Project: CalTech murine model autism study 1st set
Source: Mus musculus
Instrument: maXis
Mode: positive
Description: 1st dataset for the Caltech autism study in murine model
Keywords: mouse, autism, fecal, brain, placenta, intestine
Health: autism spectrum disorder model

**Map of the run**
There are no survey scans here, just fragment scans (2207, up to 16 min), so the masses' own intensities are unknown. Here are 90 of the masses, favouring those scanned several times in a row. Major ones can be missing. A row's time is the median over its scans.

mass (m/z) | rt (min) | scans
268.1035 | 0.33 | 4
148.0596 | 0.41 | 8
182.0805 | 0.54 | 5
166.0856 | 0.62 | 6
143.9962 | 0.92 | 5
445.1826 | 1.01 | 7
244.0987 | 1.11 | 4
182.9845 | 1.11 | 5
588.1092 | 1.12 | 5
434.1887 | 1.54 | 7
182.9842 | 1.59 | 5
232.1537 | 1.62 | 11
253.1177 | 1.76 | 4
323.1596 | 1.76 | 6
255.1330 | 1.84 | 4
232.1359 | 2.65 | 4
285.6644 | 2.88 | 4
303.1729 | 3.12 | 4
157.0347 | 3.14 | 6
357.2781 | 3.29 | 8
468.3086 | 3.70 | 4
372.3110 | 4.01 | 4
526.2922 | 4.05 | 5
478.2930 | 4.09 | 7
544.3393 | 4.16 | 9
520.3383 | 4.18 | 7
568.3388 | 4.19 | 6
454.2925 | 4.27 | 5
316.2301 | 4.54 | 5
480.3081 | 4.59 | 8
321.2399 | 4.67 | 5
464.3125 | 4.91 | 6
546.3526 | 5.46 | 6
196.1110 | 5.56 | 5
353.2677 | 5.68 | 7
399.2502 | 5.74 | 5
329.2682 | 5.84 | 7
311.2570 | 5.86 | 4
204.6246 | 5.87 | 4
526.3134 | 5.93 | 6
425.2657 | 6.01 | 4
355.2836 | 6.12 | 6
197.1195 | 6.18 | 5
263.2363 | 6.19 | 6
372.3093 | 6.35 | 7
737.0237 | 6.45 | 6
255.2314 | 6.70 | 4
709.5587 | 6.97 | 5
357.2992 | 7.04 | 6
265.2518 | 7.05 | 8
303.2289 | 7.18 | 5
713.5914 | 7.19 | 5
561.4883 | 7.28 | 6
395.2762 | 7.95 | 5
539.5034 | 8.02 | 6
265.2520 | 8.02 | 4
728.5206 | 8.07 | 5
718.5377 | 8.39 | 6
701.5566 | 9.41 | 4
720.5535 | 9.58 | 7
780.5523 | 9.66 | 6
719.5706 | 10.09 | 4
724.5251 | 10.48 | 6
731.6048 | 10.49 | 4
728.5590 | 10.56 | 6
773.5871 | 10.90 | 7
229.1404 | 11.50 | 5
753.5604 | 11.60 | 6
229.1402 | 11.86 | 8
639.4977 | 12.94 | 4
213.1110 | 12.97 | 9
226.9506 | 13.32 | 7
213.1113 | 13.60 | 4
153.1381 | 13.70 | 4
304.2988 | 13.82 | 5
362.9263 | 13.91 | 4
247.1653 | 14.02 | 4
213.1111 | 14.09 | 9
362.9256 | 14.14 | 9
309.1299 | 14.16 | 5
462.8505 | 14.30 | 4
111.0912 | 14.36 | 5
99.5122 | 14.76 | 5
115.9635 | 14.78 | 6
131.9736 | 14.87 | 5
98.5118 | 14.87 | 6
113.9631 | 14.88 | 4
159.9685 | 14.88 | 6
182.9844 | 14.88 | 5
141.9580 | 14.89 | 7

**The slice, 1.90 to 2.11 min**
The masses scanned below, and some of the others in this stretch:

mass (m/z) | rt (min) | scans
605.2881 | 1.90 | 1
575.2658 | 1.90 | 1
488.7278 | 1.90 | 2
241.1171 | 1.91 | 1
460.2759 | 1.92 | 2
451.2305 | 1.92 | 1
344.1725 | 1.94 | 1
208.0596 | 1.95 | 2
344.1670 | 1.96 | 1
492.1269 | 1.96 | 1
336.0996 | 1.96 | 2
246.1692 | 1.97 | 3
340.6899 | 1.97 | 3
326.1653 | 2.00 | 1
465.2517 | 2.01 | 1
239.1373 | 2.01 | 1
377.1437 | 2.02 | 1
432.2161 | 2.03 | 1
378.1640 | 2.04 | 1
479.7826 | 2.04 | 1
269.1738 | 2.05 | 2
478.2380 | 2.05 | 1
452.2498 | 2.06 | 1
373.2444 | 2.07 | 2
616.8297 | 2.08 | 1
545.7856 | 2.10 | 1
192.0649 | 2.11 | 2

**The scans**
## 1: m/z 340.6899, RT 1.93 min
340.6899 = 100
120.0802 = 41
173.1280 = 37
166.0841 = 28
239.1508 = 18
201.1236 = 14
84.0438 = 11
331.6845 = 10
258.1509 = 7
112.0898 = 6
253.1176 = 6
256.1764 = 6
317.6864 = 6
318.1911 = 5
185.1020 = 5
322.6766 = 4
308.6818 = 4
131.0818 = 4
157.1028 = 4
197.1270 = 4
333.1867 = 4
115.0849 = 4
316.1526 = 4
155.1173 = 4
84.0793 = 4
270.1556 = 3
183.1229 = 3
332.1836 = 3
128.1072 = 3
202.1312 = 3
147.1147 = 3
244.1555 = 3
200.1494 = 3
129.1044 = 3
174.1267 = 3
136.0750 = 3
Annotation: Small ions: 128.1072 C7H14NO+, 120.0802 C8H10N+, 84.0793 C5H10N+, 84.0438 C4H6NO+.

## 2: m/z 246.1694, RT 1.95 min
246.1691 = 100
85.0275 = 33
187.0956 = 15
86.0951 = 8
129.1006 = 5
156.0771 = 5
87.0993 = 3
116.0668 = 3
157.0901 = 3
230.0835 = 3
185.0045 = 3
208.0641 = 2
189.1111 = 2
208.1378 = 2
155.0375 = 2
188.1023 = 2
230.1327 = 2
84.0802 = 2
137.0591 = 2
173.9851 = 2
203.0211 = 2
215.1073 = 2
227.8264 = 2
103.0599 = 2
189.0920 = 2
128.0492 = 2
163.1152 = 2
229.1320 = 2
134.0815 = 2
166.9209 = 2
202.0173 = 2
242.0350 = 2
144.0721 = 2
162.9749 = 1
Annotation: Ion formula C12H24NO4+; adduct and structure open. Confidence 0.99.
Assigned peaks:
  m/z 84.0802 C5H10N+
  m/z 85.0275 C4H5O2+
  m/z 86.0951 C5H12N+
  m/z 134.0815 C5H12NO3+
  m/z 187.0956 C9H15O4+
  m/z 189.1111 C9H17O4+
  m/z 246.1691 C12H24NO4+ precursor

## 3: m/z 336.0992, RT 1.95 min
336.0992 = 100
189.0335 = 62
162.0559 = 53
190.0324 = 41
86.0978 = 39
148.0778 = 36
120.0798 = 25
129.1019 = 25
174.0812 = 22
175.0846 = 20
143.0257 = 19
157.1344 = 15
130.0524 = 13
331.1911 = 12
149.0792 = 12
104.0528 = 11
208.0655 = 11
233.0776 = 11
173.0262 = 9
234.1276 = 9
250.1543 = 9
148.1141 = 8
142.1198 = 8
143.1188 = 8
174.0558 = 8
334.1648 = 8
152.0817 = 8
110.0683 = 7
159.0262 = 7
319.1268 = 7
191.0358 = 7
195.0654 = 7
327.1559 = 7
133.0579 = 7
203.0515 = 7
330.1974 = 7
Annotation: C15H18N3O4S+; most likely C15H17N3O4S as [M+H]+. No structure assigned. This scan alone may not settle the call. Confidence 0.85.
Assigned peaks:
  m/z 104.0528 C4H10NS+
  m/z 120.0798 C8H10N+
  m/z 129.1019 C6H13N2O+
  m/z 130.0524 C8H6N2+•
  m/z 143.0257 C5H7N2OS+
  m/z 152.0817 C7H10N3O+
  m/z 159.0262 C10H7S+
  m/z 173.0262 C7H9O3S+
  m/z 175.0846 C10H11N2O+
  m/z 190.0324 C10H8NOS+
  m/z 195.0654 C10H11O4+
  m/z 203.0515 C12H11OS+
  m/z 208.0655 C10H12N2OS+•
  m/z 233.0776 C11H11N3O3+•
  m/z 336.0992 C15H18N3O4S+ precursor
Candidates for C15H17N3O4S [M+H]+, with the chance of each:
  O=C(O)CNC(=O)C1CSC(Cc2c[nH]c3ccc(O)cc23)N1 (in silico) (18%)
  other (82%)

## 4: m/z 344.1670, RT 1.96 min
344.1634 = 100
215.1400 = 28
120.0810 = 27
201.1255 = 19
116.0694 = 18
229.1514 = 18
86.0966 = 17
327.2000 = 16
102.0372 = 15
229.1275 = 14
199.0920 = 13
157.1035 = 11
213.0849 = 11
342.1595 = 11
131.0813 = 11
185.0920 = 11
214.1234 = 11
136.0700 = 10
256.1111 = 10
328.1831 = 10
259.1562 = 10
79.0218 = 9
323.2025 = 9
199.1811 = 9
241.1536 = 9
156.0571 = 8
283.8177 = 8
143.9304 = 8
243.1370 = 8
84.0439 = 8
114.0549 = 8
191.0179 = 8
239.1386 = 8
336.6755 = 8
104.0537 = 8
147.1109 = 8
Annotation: Small ions: 120.0810 C8H10N+, 116.0694 C5H10NO2+, 114.0549 C5H8NO2+, 86.0966 C5H12N+, 84.0439 C4H6NO+.

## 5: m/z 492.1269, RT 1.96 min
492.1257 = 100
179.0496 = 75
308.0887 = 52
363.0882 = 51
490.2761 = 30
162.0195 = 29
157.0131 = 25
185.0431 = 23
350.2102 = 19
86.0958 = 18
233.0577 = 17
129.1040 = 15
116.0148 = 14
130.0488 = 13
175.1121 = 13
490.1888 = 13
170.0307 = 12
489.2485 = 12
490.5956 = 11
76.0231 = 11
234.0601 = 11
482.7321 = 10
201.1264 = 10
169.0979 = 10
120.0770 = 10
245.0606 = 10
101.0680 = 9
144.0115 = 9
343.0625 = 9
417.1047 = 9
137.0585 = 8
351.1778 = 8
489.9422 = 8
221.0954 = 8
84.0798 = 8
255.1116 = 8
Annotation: Tentative composition C18H26N3O11S+. Confidence 0.59.
Assigned peaks:
  m/z 84.0798 C5H10N+
  m/z 86.0958 C5H12N+
  m/z 120.0770 C3H10N3O2+
  m/z 130.0488 C5H8NO3+
  m/z 137.0585 C8H9O2+
  m/z 144.0115 C5H6NO2S+
  m/z 157.0131 C6H5O5+
  m/z 170.0307 C6H6N2O4+•
  m/z 175.1121 C12H15O+
  m/z 179.0496 C13H7O+
  m/z 185.0431 C8H9O5+
  m/z 201.1264 C14H17O+
  m/z 234.0601 C8H12NO7+
  m/z 255.1116 C15H15N2O2+
  m/z 308.0887 C10H18N3O6S+
  m/z 351.1778 C17H25N3O5+•
  m/z 492.1257 C18H26N3O11S+ precursor

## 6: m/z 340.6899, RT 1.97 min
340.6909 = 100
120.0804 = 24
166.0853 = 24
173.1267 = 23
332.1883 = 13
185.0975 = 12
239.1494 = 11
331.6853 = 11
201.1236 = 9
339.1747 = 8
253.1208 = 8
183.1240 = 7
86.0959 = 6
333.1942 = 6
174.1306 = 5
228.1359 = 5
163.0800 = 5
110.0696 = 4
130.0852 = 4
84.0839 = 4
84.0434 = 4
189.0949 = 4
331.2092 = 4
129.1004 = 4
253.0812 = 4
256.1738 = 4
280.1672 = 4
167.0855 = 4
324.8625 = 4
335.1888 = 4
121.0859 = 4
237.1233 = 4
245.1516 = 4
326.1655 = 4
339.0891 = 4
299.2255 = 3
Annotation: Small ions: 120.0804 C8H10N+, 86.0959 C5H12N+, 84.0434 C4H6NO+.

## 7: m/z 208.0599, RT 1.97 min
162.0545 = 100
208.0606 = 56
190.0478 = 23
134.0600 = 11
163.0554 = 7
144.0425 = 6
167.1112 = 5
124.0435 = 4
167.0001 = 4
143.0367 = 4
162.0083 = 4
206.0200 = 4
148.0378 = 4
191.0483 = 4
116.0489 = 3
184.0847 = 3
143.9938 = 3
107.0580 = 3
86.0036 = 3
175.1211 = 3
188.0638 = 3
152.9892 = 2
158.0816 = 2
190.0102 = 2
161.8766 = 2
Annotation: Tentative composition C10H10NO4+. The call may need more than this one scan. Confidence 0.53.
Assigned peaks:
  m/z 134.0600 C8H8NO+
  m/z 162.0545 C9H8NO2+
  m/z 190.0478 C10H8NO3+
  m/z 208.0606 C10H10NO4+ precursor

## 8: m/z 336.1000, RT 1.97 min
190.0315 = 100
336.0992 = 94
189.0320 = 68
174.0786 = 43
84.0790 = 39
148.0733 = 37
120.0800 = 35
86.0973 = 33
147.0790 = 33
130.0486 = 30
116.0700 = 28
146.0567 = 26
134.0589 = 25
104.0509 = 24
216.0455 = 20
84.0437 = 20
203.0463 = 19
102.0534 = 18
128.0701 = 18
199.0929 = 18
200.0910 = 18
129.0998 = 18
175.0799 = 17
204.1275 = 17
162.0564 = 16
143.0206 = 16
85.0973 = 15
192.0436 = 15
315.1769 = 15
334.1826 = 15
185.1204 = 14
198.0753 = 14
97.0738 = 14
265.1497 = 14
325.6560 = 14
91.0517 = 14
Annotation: C15H18N3O4S+; most likely C15H17N3O4S as [M+H]+. No structure assigned. Confidence 0.87. Class: Carboxylic acids and derivatives. This scan alone may not settle the call.
Assigned peaks:
  m/z 84.0437 C4H6NO+
  m/z 102.0534 C4H8NO2+
  m/z 116.0700 C5H10NO2+
  m/z 120.0800 C8H10N+
  m/z 128.0701 C6H10NO2+
  m/z 130.0486 C5H8NO3+
  m/z 134.0589 C8H8NO+
  m/z 143.0206 C5H5NO4+•
  m/z 147.0790 C10H11O+
  m/z 174.0786 C10H10N2O+•
  m/z 185.1204 C13H15N+•
  m/z 190.0315 C10H8NOS+
  m/z 198.0753 C9H12NO4+
  m/z 200.0910 C9H14NO4+
  m/z 203.0463 C7H11N2O3S+
  m/z 216.0455 C12H10NOS+
  m/z 336.0992 C15H18N3O4S+ precursor
Candidates for C15H17N3O4S [M+H]+, with the chance of each:
  O=C(O)CNC(=O)C1CSC(Cc2c[nH]c3ccc(O)cc23)N1 (in silico) (18%)
  other (82%)

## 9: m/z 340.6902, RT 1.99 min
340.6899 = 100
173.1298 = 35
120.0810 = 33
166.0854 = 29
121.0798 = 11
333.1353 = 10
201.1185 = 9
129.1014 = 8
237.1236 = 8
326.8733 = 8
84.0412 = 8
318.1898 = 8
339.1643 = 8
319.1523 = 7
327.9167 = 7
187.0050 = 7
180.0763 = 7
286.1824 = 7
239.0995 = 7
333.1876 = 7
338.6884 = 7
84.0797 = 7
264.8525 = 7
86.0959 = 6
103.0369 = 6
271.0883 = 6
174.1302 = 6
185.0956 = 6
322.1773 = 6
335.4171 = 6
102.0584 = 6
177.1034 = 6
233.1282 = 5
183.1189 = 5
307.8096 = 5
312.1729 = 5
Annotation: Small ions: 120.0810 C8H10N+, 86.0959 C5H12N+, 84.0797 C5H10N+.

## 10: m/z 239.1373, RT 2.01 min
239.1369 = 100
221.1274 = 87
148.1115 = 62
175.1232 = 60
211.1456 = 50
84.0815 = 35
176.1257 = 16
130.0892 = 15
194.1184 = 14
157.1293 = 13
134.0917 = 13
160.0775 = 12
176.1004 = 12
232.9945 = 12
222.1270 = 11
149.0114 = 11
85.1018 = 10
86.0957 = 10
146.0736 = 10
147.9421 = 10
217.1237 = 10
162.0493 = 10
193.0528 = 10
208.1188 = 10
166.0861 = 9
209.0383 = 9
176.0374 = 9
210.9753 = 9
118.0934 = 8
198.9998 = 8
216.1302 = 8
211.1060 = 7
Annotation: Neutral losses: H2O to 221.1274. Tentative formulas, best first: C12H19N2O3+ 0.68. If right, neutral C12H18N2O3, [M+H]+. Assuming C12H19N2O3+: assigned product ions: 221.1274 C12H17N2O2+, 211.1060 C10H15N2O3+, 175.1232 C11H15N2+, 166.0861 C9H12NO2+, 148.1115 C10H14N+, 86.0957 C5H12N+, 85.1018 C6H13+, 84.0815 C5H10N+.

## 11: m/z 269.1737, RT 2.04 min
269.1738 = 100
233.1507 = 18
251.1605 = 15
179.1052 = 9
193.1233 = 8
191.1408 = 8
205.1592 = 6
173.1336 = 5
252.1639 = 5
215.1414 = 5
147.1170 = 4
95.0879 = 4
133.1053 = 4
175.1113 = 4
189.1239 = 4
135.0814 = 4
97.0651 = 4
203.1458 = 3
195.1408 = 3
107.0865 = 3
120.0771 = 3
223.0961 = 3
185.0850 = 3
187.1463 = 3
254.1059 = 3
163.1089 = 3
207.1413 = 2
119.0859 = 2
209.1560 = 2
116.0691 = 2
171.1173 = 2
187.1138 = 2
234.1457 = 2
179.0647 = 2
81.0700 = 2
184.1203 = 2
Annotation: Ion formula C15H25O4+; adduct and structure open. This scan alone may not settle the call.

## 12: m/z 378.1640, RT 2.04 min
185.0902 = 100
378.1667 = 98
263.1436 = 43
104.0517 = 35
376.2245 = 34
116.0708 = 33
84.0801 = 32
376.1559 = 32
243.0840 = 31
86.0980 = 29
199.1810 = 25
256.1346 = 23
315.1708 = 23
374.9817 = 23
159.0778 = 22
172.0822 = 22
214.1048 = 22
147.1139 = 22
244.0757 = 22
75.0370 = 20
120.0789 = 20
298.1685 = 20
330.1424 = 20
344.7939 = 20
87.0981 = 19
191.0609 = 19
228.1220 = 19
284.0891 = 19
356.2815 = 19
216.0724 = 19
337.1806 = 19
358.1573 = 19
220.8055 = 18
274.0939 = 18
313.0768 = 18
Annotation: Neutral losses: HF to 358.1573. Small ions: 116.0708 C5H10NO2+, 84.0801 C5H10N+.

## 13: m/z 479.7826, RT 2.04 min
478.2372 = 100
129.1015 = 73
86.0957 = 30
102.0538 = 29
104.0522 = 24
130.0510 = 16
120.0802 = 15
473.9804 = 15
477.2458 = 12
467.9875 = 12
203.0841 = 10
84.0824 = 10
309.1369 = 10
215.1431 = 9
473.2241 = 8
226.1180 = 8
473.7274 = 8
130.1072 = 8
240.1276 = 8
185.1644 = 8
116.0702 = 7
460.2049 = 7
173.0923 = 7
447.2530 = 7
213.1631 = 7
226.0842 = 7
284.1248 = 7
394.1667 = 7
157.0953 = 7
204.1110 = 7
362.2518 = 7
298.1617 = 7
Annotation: Small ions: 120.0802 C8H10N+, 116.0702 C5H10NO2+, 102.0538 C4H8NO2+, 86.0957 C5H12N+.

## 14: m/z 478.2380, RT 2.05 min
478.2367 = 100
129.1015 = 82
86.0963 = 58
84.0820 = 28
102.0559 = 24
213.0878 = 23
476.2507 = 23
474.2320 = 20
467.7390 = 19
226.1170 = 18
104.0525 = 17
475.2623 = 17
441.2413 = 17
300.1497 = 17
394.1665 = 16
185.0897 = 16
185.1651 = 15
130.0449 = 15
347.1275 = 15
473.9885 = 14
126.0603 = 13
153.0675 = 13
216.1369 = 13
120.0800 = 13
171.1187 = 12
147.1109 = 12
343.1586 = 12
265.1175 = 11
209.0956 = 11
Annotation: Small ions: 120.0800 C8H10N+, 86.0963 C5H12N+.

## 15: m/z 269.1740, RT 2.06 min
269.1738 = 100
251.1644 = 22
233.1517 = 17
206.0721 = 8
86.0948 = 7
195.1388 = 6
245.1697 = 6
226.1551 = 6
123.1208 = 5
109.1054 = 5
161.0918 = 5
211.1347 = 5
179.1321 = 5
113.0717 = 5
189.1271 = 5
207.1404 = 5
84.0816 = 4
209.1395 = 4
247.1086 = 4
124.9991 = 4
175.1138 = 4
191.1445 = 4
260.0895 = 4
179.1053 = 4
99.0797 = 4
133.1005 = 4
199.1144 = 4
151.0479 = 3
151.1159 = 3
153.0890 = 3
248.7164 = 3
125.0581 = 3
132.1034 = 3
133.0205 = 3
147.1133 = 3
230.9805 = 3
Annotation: Neutral losses: 2 H2O to 233.1517. Small ions: 133.1005 C10H13+.

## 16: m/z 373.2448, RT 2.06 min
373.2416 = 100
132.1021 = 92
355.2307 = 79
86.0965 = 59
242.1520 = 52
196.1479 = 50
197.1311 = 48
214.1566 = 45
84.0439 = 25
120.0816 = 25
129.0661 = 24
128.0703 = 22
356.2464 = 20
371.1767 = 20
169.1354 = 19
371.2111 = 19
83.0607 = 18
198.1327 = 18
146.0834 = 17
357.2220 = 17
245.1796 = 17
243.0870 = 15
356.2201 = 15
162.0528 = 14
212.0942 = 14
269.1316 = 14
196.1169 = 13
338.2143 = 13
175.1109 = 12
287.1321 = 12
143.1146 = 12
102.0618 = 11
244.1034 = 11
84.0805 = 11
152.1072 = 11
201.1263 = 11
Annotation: Tentative composition C17H33N4O5+. Confidence 0.76.
Assigned peaks:
  m/z 83.0607 C4H7N2+
  m/z 84.0439 C4H6NO+
  m/z 84.0805 C5H10N+
  m/z 86.0965 C5H12N+
  m/z 128.0703 C6H10NO2+
  m/z 129.0661 C5H9N2O2+
  m/z 132.1021 C6H14NO2+
  m/z 146.0834 C9H10N2+•
  m/z 152.1072 C9H14NO+
  m/z 162.0528 C7H6N4O+•
  m/z 175.1109 C12H15O+
  m/z 196.1169 C7H18NO5+
  m/z 197.1311 C15H17+
  m/z 201.1263 C14H17O+
  m/z 214.1566 C15H20N+
  m/z 242.1520 C16H20NO+
  m/z 244.1034 C10H16N2O5+•
  m/z 287.1321 C11H19N4O5+
  m/z 355.2307 C17H31N4O4+
  m/z 357.2220 C17H31N3O5+•
  m/z 373.2416 C17H33N4O5+ precursor
Candidates for C17H32N4O5 [M+H]+, with the chance of each:
  Gln-Ile-Leu, CCC(C)C(NC(=O)C(N)CCC(N)=O)C(=O)NC(CC(C)C)C(=O)O (13%)
  Gln-Ile-Ile, CCC(C)C(NC(=O)C(NC(=O)C(N)CCC(N)=O)C(C)CC)C(=O)O (10%)
  Gln-Leu-Leu, CC(C)CC(NC(=O)C(CC(C)C)NC(=O)C(N)CCC(N)=O)C(=O)O (8%)
  Gln-Leu-Ile, CCC(C)C(NC(=O)C(CC(C)C)NC(=O)C(N)CCC(N)=O)C(=O)O (4%)
  other (65%)

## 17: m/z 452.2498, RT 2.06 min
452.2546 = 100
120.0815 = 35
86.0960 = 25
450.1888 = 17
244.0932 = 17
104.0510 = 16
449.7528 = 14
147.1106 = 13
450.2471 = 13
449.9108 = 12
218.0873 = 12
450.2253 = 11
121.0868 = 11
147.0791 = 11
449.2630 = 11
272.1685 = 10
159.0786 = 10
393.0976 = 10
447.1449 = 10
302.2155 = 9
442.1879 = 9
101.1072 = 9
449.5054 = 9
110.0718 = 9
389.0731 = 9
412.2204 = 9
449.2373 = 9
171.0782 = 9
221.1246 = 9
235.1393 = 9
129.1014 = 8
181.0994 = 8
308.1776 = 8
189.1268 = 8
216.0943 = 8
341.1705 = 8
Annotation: Small ions: 101.1072 C5H13N2+, 86.0960 C5H12N+.

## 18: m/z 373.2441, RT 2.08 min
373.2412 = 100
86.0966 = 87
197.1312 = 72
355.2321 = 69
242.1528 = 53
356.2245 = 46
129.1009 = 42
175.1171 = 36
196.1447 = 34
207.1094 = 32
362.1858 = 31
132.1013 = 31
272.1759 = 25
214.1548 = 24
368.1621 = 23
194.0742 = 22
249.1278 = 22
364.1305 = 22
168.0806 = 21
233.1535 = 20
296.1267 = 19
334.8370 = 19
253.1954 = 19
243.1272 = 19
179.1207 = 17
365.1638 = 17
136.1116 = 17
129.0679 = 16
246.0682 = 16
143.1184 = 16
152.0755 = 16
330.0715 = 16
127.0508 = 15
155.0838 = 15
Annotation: Tentative composition C17H33N4O5+. Confidence 0.62.
Assigned peaks:
  m/z 86.0966 C5H12N+
  m/z 129.1009 C6H13N2O+
  m/z 132.1013 C6H14NO2+
  m/z 136.1116 C9H14N+
  m/z 143.1184 C7H15N2O+
  m/z 155.0838 C12H11+
  m/z 168.0806 C12H10N+
  m/z 175.1171 C6H15N4O2+
  m/z 197.1312 C15H17+
  m/z 214.1548 C10H20N3O2+
  m/z 233.1535 C15H21O2+
  m/z 242.1528 C16H20NO+
  m/z 272.1759 C16H22N3O+
  m/z 355.2321 C17H31N4O4+
  m/z 373.2412 C17H33N4O5+ precursor
Candidates for C17H32N4O5 [M+H]+, with the chance of each:
  Leu-Gln-Leu, CC(C)CC(N)C(=O)NC(CCC(N)=O)C(=O)NC(CC(C)C)C(=O)O (8%)
  Leu-Gln-Ile, CCC(C)C(NC(=O)C(CCC(N)=O)NC(=O)C(N)CC(C)C)C(=O)O (6%)
  Gln-Ile-Ile, CCC(C)C(NC(=O)C(NC(=O)C(N)CCC(N)=O)C(C)CC)C(=O)O (5%)
  Gln-Ile-Leu, CCC(C)C(NC(=O)C(N)CCC(N)=O)C(=O)NC(CC(C)C)C(=O)O (4%)
  other (77%)

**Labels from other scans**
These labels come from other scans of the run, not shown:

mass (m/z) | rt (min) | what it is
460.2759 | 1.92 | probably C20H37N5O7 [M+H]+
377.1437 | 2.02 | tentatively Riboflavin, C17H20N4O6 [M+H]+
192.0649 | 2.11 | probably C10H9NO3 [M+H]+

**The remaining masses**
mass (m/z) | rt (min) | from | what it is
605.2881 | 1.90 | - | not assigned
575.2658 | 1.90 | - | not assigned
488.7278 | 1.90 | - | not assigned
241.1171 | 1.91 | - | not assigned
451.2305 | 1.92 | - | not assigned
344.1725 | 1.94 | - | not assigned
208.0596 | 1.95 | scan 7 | tentatively C10H10NO4+
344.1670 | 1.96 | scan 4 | not assigned
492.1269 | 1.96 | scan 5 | tentatively C18H26N3O11S+
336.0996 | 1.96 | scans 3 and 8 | probably C15H17N3O4S [M+H]+
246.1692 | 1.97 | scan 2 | C12H24NO4+
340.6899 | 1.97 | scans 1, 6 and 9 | not assigned
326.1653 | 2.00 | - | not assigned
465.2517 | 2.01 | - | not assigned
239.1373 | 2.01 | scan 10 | not assigned
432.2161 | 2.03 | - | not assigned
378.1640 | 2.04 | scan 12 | not assigned
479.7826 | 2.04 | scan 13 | not assigned
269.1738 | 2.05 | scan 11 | probably C15H25O4+
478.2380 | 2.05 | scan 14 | not assigned
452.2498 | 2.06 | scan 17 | not assigned
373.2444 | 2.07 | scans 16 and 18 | tentatively C17H33N4O5+
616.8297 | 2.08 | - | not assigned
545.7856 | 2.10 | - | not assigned